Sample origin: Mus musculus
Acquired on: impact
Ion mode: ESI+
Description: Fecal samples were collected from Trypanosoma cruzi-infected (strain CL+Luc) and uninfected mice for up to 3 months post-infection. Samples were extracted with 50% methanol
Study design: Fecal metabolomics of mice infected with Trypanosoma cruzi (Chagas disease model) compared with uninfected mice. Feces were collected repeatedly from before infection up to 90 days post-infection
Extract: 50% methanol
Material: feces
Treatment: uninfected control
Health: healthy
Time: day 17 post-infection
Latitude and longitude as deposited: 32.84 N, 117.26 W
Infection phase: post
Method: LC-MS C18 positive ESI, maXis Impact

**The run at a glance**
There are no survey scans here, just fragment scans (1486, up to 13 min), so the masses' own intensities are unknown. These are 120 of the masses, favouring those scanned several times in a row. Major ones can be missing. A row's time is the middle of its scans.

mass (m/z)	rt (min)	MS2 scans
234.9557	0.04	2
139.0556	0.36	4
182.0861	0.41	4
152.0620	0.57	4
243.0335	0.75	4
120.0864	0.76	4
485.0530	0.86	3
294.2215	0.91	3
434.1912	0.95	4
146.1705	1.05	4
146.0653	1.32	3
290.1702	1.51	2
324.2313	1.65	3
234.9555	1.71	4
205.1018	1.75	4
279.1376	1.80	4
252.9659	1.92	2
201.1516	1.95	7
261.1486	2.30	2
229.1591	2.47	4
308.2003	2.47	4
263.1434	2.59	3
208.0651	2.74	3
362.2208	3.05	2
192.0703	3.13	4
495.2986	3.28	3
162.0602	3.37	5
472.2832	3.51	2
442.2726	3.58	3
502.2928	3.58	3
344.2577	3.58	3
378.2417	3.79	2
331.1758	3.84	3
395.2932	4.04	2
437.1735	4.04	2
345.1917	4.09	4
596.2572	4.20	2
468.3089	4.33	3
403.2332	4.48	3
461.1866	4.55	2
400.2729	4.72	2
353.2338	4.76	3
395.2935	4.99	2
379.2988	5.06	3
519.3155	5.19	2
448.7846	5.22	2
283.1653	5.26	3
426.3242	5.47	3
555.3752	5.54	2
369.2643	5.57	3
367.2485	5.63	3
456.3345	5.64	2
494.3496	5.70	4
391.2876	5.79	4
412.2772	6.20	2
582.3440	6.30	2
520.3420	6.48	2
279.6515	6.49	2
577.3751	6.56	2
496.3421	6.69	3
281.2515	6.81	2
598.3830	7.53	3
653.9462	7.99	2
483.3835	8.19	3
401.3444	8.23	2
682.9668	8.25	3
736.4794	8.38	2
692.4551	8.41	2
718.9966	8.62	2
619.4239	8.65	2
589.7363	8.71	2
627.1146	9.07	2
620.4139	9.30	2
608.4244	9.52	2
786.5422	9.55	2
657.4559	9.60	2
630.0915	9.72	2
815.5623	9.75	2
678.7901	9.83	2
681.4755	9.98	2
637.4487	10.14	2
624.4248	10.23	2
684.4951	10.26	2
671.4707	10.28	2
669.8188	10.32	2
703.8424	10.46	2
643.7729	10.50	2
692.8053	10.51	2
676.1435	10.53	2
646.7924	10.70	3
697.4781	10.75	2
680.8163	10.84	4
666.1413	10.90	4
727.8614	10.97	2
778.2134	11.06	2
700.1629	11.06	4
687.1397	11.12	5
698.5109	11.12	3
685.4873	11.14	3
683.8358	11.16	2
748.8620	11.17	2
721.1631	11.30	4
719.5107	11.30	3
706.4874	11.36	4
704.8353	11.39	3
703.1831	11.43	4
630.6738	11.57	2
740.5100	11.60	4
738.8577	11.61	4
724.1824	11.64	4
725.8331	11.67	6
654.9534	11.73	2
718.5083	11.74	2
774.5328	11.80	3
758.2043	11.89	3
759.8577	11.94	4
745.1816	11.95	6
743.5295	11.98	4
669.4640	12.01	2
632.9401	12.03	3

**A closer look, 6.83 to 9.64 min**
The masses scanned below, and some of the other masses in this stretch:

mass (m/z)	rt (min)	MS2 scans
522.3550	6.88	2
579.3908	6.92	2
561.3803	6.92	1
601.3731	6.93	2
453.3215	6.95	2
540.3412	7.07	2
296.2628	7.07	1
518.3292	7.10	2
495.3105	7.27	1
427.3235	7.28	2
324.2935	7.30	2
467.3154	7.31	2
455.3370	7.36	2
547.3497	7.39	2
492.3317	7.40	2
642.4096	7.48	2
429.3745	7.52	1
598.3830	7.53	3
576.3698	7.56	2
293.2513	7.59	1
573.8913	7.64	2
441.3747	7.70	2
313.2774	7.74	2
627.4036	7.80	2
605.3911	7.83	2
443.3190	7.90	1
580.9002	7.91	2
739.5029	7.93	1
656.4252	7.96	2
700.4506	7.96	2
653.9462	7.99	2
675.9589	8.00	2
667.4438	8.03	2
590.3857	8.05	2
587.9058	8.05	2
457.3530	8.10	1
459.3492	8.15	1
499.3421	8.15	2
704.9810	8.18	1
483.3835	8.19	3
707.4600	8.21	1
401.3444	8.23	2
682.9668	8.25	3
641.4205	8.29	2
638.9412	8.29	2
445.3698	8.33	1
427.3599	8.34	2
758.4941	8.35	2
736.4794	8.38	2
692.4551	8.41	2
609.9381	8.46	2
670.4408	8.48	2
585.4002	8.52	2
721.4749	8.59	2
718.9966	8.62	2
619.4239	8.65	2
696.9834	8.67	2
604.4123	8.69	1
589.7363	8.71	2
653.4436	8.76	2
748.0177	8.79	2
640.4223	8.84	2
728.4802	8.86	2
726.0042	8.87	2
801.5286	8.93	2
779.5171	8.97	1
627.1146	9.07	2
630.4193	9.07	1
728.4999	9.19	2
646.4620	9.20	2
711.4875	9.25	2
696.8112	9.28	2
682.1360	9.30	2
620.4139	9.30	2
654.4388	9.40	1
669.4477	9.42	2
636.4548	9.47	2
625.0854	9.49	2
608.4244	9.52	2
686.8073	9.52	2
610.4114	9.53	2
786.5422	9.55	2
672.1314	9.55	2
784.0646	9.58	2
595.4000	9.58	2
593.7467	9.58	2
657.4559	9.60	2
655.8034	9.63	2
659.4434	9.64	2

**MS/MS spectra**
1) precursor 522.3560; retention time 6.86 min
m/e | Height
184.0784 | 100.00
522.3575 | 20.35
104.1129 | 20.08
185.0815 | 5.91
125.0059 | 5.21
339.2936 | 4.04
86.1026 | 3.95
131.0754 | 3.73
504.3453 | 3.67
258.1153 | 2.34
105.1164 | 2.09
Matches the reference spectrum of LPC 18:1: C26H52NO7P, ion [M+H]+.
Assigned peaks:
184.0784 C12H10NO+
522.3575 precursor

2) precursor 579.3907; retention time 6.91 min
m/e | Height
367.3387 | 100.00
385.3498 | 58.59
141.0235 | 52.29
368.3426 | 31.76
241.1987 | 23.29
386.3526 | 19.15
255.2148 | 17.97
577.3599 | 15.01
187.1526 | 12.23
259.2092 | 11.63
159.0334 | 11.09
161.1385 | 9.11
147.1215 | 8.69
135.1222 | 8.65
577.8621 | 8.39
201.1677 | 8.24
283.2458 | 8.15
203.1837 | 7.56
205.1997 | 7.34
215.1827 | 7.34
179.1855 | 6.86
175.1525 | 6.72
Ion formula C33H55O8+; adduct and structure open. Estimated probability 0.99.
Assigned peaks:
215.1827 C16H23+
241.1987 C18H25+
259.2092 C18H27O+
283.2458 C21H31+
367.3387 C27H43+
385.3498 C27H45O+

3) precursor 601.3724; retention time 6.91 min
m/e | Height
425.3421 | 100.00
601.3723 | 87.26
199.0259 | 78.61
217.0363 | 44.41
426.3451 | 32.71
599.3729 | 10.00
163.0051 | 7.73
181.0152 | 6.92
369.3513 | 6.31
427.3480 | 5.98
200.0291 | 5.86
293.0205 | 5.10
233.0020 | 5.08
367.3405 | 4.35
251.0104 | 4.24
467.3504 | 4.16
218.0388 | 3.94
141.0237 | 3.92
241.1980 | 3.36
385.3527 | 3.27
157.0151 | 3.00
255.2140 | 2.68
Ion formula C33H54NaO8+; adduct and structure open. Estimated probability 0.97. Class: Steroids and steroid derivatives. This ion alone may not settle the call.
Assigned peaks:
181.0152 C8H5O5+
199.0259 C8H7O6+
217.0363 C8H9O7+
367.3405 C27H43+
425.3421 C27H46NaO2+
601.3723 precursor

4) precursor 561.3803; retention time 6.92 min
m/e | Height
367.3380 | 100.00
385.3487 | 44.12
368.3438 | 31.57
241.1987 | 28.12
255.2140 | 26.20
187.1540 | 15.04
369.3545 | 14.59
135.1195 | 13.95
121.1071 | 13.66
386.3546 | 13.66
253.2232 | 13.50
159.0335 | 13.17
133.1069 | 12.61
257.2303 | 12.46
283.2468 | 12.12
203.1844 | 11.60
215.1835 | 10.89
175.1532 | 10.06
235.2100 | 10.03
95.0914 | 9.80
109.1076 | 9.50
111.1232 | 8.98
Ion formula C33H53O7+; adduct and structure open. This ion alone may not settle the call. Estimated probability 0.95.
Assigned peaks:
241.1987 C18H25+
255.2140 C19H27+
257.2303 C19H29+
367.3380 C27H43+
369.3545 C27H45+
385.3487 C27H45O+

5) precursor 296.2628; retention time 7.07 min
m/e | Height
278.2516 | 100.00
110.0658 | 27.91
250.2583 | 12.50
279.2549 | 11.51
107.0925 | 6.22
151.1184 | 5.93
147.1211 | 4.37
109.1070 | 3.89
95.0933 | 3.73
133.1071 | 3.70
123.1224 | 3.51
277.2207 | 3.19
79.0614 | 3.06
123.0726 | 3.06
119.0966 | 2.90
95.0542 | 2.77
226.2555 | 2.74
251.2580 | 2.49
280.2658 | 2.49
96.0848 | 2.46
Ion formula probably C18H34NO2+. Estimated probability 0.78.
Assigned peaks:
278.2516 C18H32NO+ (loss of H2O)

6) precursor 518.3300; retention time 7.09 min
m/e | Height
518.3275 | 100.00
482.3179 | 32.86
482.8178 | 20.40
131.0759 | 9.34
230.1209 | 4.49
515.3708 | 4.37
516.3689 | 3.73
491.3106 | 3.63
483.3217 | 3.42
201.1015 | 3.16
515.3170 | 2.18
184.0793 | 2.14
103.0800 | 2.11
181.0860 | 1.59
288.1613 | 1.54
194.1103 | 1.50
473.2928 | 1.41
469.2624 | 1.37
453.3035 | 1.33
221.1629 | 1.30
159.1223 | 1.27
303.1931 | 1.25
Ion formula probably C26H49NO7P+. A better scan would help confirm this.

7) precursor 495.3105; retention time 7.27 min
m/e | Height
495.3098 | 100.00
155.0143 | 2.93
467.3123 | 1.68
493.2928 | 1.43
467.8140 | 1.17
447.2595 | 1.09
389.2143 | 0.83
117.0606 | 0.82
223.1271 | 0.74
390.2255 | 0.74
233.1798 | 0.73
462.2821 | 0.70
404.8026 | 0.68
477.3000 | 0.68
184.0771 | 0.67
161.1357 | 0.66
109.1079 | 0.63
Ion formula C24H48O8P+; adduct and structure open. A better scan would help confirm this.

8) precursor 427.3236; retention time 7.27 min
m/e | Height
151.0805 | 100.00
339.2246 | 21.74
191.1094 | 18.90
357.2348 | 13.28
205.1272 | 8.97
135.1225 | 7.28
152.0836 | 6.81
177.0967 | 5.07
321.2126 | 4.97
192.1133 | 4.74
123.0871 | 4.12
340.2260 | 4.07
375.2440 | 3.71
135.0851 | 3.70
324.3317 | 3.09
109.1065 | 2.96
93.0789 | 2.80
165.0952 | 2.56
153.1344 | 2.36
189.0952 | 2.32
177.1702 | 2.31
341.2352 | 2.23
Ion formula probably C28H43O3+. Much of the strong signal is not assigned to this ion.

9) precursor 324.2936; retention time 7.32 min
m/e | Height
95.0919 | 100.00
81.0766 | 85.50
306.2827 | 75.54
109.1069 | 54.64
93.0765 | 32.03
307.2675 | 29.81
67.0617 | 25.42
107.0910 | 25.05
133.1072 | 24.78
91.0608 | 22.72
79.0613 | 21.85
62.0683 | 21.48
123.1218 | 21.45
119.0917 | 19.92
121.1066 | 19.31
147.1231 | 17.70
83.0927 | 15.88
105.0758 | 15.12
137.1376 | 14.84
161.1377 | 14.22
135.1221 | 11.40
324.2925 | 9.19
Ion formula probably C20H38NO2+. A better scan would help confirm this. Much of the strong signal is not assigned to this ion.

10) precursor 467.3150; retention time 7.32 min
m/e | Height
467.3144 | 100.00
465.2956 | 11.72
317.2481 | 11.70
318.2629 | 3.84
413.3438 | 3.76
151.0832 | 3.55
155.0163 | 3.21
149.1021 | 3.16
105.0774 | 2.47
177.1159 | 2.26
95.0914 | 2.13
Ion formula probably C28H44NaO4+. A better scan would help confirm this.

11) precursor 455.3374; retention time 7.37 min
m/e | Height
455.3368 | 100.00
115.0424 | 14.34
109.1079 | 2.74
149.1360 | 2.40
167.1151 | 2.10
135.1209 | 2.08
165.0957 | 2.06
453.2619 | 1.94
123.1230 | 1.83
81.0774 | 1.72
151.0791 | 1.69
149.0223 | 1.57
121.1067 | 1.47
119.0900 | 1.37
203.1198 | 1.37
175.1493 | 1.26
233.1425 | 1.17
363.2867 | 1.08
Ion formula probably C24H48NaO6+. A better scan would help confirm this.

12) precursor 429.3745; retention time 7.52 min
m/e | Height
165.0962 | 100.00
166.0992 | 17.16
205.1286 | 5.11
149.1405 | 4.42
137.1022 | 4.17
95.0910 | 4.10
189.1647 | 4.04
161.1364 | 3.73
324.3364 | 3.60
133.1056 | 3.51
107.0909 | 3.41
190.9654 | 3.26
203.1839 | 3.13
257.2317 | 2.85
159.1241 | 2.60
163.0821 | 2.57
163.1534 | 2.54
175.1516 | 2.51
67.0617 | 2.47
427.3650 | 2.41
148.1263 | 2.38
Ion formula probably C29H49O2+. A better scan would help confirm this. Much of the strong signal is not assigned to this ion.

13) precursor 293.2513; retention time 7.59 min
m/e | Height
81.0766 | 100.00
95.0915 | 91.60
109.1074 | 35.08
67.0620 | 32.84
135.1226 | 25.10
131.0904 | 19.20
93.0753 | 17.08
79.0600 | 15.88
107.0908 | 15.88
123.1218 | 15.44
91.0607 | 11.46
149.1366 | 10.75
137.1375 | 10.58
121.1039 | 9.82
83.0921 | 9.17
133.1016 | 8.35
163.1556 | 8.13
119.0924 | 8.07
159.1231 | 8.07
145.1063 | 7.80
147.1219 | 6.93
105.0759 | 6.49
C19H33O2+; most likely C19H32O2 as [M+H]+. No structure assigned. Much of the strong signal is not assigned to this ion.

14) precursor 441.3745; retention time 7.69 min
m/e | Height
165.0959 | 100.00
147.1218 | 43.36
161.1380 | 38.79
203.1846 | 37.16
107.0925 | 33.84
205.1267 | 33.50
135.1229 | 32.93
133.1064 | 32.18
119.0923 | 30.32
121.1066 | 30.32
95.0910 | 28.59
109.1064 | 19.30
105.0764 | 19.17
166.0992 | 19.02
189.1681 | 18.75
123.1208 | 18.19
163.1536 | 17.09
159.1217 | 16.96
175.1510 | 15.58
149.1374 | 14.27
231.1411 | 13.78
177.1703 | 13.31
Ion formula probably C30H49O2+. Much of the strong signal is not assigned to this ion.

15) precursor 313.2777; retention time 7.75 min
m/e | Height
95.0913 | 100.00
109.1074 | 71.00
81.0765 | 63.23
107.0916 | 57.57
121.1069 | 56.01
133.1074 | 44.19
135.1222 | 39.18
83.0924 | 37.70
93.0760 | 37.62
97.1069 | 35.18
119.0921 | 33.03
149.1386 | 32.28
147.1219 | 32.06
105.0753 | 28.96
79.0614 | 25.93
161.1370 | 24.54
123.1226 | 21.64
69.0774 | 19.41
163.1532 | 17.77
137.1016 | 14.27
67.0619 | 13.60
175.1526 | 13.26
Ion formula probably C19H37O3+. A better scan would help confirm this. Much of the strong signal is not assigned to this ion.

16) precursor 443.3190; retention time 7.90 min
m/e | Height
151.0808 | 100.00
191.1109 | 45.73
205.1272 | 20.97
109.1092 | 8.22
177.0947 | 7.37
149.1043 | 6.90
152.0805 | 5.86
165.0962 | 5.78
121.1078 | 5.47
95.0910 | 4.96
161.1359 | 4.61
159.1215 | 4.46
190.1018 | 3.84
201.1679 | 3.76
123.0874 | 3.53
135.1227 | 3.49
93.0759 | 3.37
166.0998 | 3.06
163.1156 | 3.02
Ion formula probably C28H43O4+. A better scan would help confirm this. Much of the strong signal is not assigned to this ion.

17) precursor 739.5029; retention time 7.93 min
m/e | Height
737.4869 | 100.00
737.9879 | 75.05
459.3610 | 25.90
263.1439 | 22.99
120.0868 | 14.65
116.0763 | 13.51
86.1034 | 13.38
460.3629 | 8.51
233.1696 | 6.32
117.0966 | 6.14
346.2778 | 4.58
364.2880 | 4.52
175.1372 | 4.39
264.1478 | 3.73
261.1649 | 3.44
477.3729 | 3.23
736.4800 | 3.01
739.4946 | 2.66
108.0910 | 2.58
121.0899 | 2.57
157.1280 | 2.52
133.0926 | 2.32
Ion formula probably C42H67N4O7+. A better scan would help confirm this.

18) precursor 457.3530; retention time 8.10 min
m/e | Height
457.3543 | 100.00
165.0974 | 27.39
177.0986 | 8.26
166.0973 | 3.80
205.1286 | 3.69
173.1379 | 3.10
Ion formula probably C26H49O6+. A better scan would help confirm this.

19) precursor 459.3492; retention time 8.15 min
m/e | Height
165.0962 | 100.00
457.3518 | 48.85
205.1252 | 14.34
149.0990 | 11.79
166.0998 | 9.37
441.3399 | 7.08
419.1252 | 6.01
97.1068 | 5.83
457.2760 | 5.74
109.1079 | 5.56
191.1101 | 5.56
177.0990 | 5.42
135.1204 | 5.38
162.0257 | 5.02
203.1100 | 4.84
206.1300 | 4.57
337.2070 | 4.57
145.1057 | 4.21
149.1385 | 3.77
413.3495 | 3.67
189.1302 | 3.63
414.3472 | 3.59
Ion formula C29H47O4+; adduct and structure open. A better scan would help confirm this. Much of the strong signal is not assigned to this ion.

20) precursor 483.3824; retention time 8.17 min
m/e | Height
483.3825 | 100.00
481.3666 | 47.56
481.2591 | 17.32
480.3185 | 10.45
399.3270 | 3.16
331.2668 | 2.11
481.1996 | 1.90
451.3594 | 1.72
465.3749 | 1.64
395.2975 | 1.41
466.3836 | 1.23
Ion formula probably C30H52NaO3+. A better scan would help confirm this.

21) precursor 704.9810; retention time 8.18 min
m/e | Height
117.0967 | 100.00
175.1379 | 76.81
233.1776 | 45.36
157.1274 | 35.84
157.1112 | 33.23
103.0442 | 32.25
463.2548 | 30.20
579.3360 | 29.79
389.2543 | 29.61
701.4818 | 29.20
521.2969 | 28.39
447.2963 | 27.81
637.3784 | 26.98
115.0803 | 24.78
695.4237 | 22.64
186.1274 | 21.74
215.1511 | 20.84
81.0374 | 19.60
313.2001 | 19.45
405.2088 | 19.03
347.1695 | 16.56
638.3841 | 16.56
Candidate ion formulas, none certain: C18H21BrF2KN4O16+, score 1.00. If right, neutral C18H21BrF2N4O16, [M+K]+. Assuming C18H21BrF2KN4O16+: assigned product ions: 215.1511 C9H19N4O2+, 186.1274 C13H16N+.

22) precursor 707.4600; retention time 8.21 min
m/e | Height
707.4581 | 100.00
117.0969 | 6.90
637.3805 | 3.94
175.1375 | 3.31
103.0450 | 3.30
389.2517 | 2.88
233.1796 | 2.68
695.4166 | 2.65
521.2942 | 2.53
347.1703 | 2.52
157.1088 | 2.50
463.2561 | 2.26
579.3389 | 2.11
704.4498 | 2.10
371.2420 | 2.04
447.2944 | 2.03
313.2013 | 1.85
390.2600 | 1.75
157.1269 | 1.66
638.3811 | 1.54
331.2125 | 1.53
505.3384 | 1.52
Ion formula probably C34H68NaO13+. A better scan would help confirm this.

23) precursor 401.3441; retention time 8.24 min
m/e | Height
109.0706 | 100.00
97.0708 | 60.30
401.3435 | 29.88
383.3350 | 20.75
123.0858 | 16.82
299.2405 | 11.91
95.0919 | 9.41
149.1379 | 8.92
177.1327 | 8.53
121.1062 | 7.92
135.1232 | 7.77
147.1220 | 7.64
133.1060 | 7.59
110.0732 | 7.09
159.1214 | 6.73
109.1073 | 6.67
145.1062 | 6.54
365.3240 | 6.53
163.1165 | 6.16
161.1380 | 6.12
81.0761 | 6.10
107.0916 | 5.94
C27H45O2+; most likely C27H44O2 as [M+H]+. No structure assigned. Much of the strong signal is not assigned to this ion.

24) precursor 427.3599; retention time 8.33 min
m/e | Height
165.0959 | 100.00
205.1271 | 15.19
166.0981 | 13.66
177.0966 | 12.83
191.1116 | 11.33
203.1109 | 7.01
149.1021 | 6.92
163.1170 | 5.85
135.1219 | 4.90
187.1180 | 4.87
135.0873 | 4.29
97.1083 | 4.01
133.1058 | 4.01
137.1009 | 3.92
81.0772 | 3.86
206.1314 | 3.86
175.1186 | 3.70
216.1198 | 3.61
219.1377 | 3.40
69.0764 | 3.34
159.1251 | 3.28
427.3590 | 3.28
Ion formula C29H47O2+; adduct and structure open. A better scan would help confirm this. Much of the strong signal is not assigned to this ion.

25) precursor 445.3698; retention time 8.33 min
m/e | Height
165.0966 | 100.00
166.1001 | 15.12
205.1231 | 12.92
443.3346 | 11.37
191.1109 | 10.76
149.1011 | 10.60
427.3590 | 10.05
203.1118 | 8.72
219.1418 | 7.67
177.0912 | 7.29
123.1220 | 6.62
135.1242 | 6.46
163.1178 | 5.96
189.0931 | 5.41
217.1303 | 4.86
Ion formula probably C29H49O3+. A better scan would help confirm this. Much of the strong signal is not assigned to this ion.

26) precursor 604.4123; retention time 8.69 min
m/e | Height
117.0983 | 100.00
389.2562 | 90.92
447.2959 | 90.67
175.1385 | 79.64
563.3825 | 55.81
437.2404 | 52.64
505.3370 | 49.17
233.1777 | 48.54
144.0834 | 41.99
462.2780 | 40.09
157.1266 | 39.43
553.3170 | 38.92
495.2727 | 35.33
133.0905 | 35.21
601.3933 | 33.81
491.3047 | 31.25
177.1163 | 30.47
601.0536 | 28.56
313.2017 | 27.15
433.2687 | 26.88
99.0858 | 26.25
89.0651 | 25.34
Ion formula probably C28H62NO10S+. The call may need more than this one scan.

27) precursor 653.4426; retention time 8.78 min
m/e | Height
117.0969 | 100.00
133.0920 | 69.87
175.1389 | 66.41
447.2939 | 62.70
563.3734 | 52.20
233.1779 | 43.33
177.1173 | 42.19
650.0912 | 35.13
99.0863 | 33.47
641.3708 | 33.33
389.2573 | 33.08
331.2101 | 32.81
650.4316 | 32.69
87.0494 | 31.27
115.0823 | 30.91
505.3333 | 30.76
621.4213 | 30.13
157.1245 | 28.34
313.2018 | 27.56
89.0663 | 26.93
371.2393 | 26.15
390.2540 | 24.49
Losses from the precursor: CH4O to 621.4213. By mass alone: 157.1245 C9H17O2+.

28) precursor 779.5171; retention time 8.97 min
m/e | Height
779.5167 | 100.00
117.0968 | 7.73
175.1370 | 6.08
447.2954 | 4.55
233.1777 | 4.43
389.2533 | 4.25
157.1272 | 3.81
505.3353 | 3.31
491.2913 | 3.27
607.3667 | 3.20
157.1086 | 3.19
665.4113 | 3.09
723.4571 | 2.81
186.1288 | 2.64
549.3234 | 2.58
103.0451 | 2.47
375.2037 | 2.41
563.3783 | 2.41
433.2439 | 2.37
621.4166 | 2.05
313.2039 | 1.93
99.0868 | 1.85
Losses from the precursor: C4H8 to 723.4571.

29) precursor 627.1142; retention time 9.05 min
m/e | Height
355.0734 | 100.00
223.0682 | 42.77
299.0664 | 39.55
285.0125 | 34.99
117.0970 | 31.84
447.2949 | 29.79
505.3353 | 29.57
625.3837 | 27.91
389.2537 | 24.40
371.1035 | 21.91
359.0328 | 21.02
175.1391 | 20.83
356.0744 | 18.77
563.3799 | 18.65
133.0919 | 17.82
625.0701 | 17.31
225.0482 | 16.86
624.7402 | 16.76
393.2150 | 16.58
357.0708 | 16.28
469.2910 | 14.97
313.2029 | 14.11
Reads as siloxane background ion. Estimated probability 0.95.

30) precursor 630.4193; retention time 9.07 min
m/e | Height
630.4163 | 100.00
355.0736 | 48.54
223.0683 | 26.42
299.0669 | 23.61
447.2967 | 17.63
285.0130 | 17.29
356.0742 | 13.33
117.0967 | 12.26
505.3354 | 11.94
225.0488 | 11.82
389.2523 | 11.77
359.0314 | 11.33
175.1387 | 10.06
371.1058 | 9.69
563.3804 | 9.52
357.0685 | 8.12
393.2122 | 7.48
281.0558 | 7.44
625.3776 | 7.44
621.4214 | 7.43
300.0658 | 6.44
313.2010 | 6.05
Reads as siloxane background ion. Estimated probability 0.95.

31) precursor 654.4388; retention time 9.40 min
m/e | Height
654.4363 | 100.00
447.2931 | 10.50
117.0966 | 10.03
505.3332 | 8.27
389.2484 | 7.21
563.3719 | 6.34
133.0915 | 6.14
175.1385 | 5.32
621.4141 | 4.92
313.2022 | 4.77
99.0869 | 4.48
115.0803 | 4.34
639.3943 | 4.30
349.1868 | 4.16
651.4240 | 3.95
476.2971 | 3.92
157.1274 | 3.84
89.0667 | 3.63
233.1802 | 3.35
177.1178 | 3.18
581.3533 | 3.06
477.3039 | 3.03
Losses from the precursor: C3H9NO2 to 563.3719.

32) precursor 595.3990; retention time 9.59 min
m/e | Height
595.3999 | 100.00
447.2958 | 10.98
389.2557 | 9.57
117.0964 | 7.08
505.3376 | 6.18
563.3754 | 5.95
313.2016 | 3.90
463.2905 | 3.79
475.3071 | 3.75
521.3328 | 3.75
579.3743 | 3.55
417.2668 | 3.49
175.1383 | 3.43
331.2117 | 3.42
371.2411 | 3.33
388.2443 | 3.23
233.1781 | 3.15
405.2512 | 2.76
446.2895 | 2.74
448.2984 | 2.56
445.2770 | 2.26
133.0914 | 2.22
Losses from the precursor: CH4O to 563.3754.

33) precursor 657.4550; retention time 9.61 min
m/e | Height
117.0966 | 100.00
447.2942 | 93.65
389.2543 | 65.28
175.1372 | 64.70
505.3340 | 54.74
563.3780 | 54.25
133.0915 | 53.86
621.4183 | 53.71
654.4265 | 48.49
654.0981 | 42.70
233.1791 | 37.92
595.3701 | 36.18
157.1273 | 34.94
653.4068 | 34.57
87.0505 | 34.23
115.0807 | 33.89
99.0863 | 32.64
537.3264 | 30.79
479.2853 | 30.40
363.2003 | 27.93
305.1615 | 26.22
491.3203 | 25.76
Ion formula probably C34H66NaO10+. The call may need more than this one scan.

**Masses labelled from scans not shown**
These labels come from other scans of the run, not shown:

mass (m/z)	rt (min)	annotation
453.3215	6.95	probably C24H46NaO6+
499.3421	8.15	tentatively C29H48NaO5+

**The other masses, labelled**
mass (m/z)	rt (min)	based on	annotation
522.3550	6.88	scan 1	putatively LPC 18:1, C26H52NO7P [M+H]+
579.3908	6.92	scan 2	C33H55O8+
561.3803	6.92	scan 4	probably C33H53O7+
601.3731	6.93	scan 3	probably C33H54NaO8+
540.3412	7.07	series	probably an ethoxylated polymer, one of a series with steps of C2H4O
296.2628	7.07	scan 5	tentatively C18H34NO2+
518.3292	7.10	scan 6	tentatively C26H49NO7P+, in a PEG-type series, so probably a contaminant
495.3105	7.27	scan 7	probably C24H48O8P+
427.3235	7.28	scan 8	tentatively C28H43O3+ (the spectrum may be mixed)
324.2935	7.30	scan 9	tentatively C20H38NO2+ (the spectrum may be mixed)
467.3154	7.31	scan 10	tentatively C28H44NaO4+
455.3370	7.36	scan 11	tentatively C24H48NaO6+
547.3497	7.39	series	probably an ethoxylated polymer, one of a series with steps of C2H4O
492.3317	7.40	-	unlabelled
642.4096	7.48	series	probably an ethoxylated polymer, one of a series with steps of C2H4O
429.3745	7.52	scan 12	tentatively C29H49O2+ (the spectrum may be mixed)
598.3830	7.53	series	probably an ethoxylated polymer, one of a series with steps of C2H4O
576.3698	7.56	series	probably an ethoxylated polymer, one of a series with steps of C2H4O
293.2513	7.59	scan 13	probably C19H32O2 [M+H]+ (the spectrum may be mixed)
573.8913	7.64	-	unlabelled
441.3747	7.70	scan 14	tentatively C30H49O2+ (the spectrum may be mixed)
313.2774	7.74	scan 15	tentatively C19H37O3+ (the spectrum may be mixed)
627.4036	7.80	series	probably an ethoxylated polymer, one of a series with steps of C2H4O
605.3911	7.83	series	probably an ethoxylated polymer, one of a series with steps of C2H4O
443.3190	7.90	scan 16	tentatively C28H43O4+ (the spectrum may be mixed)
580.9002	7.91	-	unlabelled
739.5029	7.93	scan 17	tentatively C42H67N4O7+
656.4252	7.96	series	probably an ethoxylated polymer, one of a series with steps of C2H4O
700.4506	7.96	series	probably an ethoxylated polymer, one of a series with steps of C2H4O
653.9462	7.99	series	probably an ethoxylated polymer, one of a series with steps of C2H4O
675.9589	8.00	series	probably an ethoxylated polymer, one of a series with steps of C2H4O
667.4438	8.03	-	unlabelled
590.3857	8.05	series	probably an ethoxylated polymer, one of a series with steps of C2H4O
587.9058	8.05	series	probably an ethoxylated polymer, one of a series with steps of C2H4O
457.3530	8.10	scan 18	tentatively C26H49O6+
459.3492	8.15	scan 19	probably C29H47O4+ (the spectrum may be mixed)
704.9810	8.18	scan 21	unlabelled
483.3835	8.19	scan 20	tentatively C30H52NaO3+
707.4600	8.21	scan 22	tentatively C34H68NaO13+, in a PEG-type series, so probably a contaminant
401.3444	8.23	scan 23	probably C27H44O2 [M+H]+ (the spectrum may be mixed)
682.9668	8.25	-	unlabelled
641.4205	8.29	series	probably an ethoxylated polymer, one of a series with steps of C2H4O
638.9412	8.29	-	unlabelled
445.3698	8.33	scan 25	tentatively C29H49O3+ (the spectrum may be mixed)
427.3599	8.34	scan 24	probably C29H47O2+ (the spectrum may be mixed)
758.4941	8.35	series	probably an ethoxylated polymer, one of a series with steps of C2H4O
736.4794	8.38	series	probably an ethoxylated polymer, one of a series with steps of C2H4O
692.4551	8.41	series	probably an ethoxylated polymer, one of a series with steps of C2H4O
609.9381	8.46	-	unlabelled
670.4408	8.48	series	probably an ethoxylated polymer, one of a series with steps of C2H4O
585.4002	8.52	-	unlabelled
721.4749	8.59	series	probably an ethoxylated polymer, one of a series with steps of C2H4O
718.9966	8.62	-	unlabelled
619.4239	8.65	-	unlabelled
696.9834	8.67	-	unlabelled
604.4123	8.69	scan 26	tentatively C28H62NO10S+
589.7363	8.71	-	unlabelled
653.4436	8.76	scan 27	unlabelled
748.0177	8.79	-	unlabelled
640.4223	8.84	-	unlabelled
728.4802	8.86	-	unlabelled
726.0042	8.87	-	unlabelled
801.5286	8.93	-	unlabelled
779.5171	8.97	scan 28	unlabelled
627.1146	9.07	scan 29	probably a siloxane background ion
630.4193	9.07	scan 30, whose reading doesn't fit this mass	unlabelled
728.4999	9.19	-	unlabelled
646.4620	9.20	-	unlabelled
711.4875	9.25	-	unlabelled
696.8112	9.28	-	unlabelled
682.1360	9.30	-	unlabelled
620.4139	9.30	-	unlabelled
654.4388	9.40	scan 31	unlabelled
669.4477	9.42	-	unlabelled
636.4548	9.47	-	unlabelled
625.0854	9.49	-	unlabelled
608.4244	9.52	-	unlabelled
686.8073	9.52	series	probably an ethoxylated polymer, one of a series with steps of C2H4O
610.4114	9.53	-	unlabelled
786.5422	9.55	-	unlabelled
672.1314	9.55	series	probably an ethoxylated polymer, one of a series with steps of C2H4O
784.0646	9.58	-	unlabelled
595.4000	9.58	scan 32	unlabelled
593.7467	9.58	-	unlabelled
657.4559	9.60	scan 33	tentatively C34H66NaO10+, in a PEG-type series, so probably a contaminant
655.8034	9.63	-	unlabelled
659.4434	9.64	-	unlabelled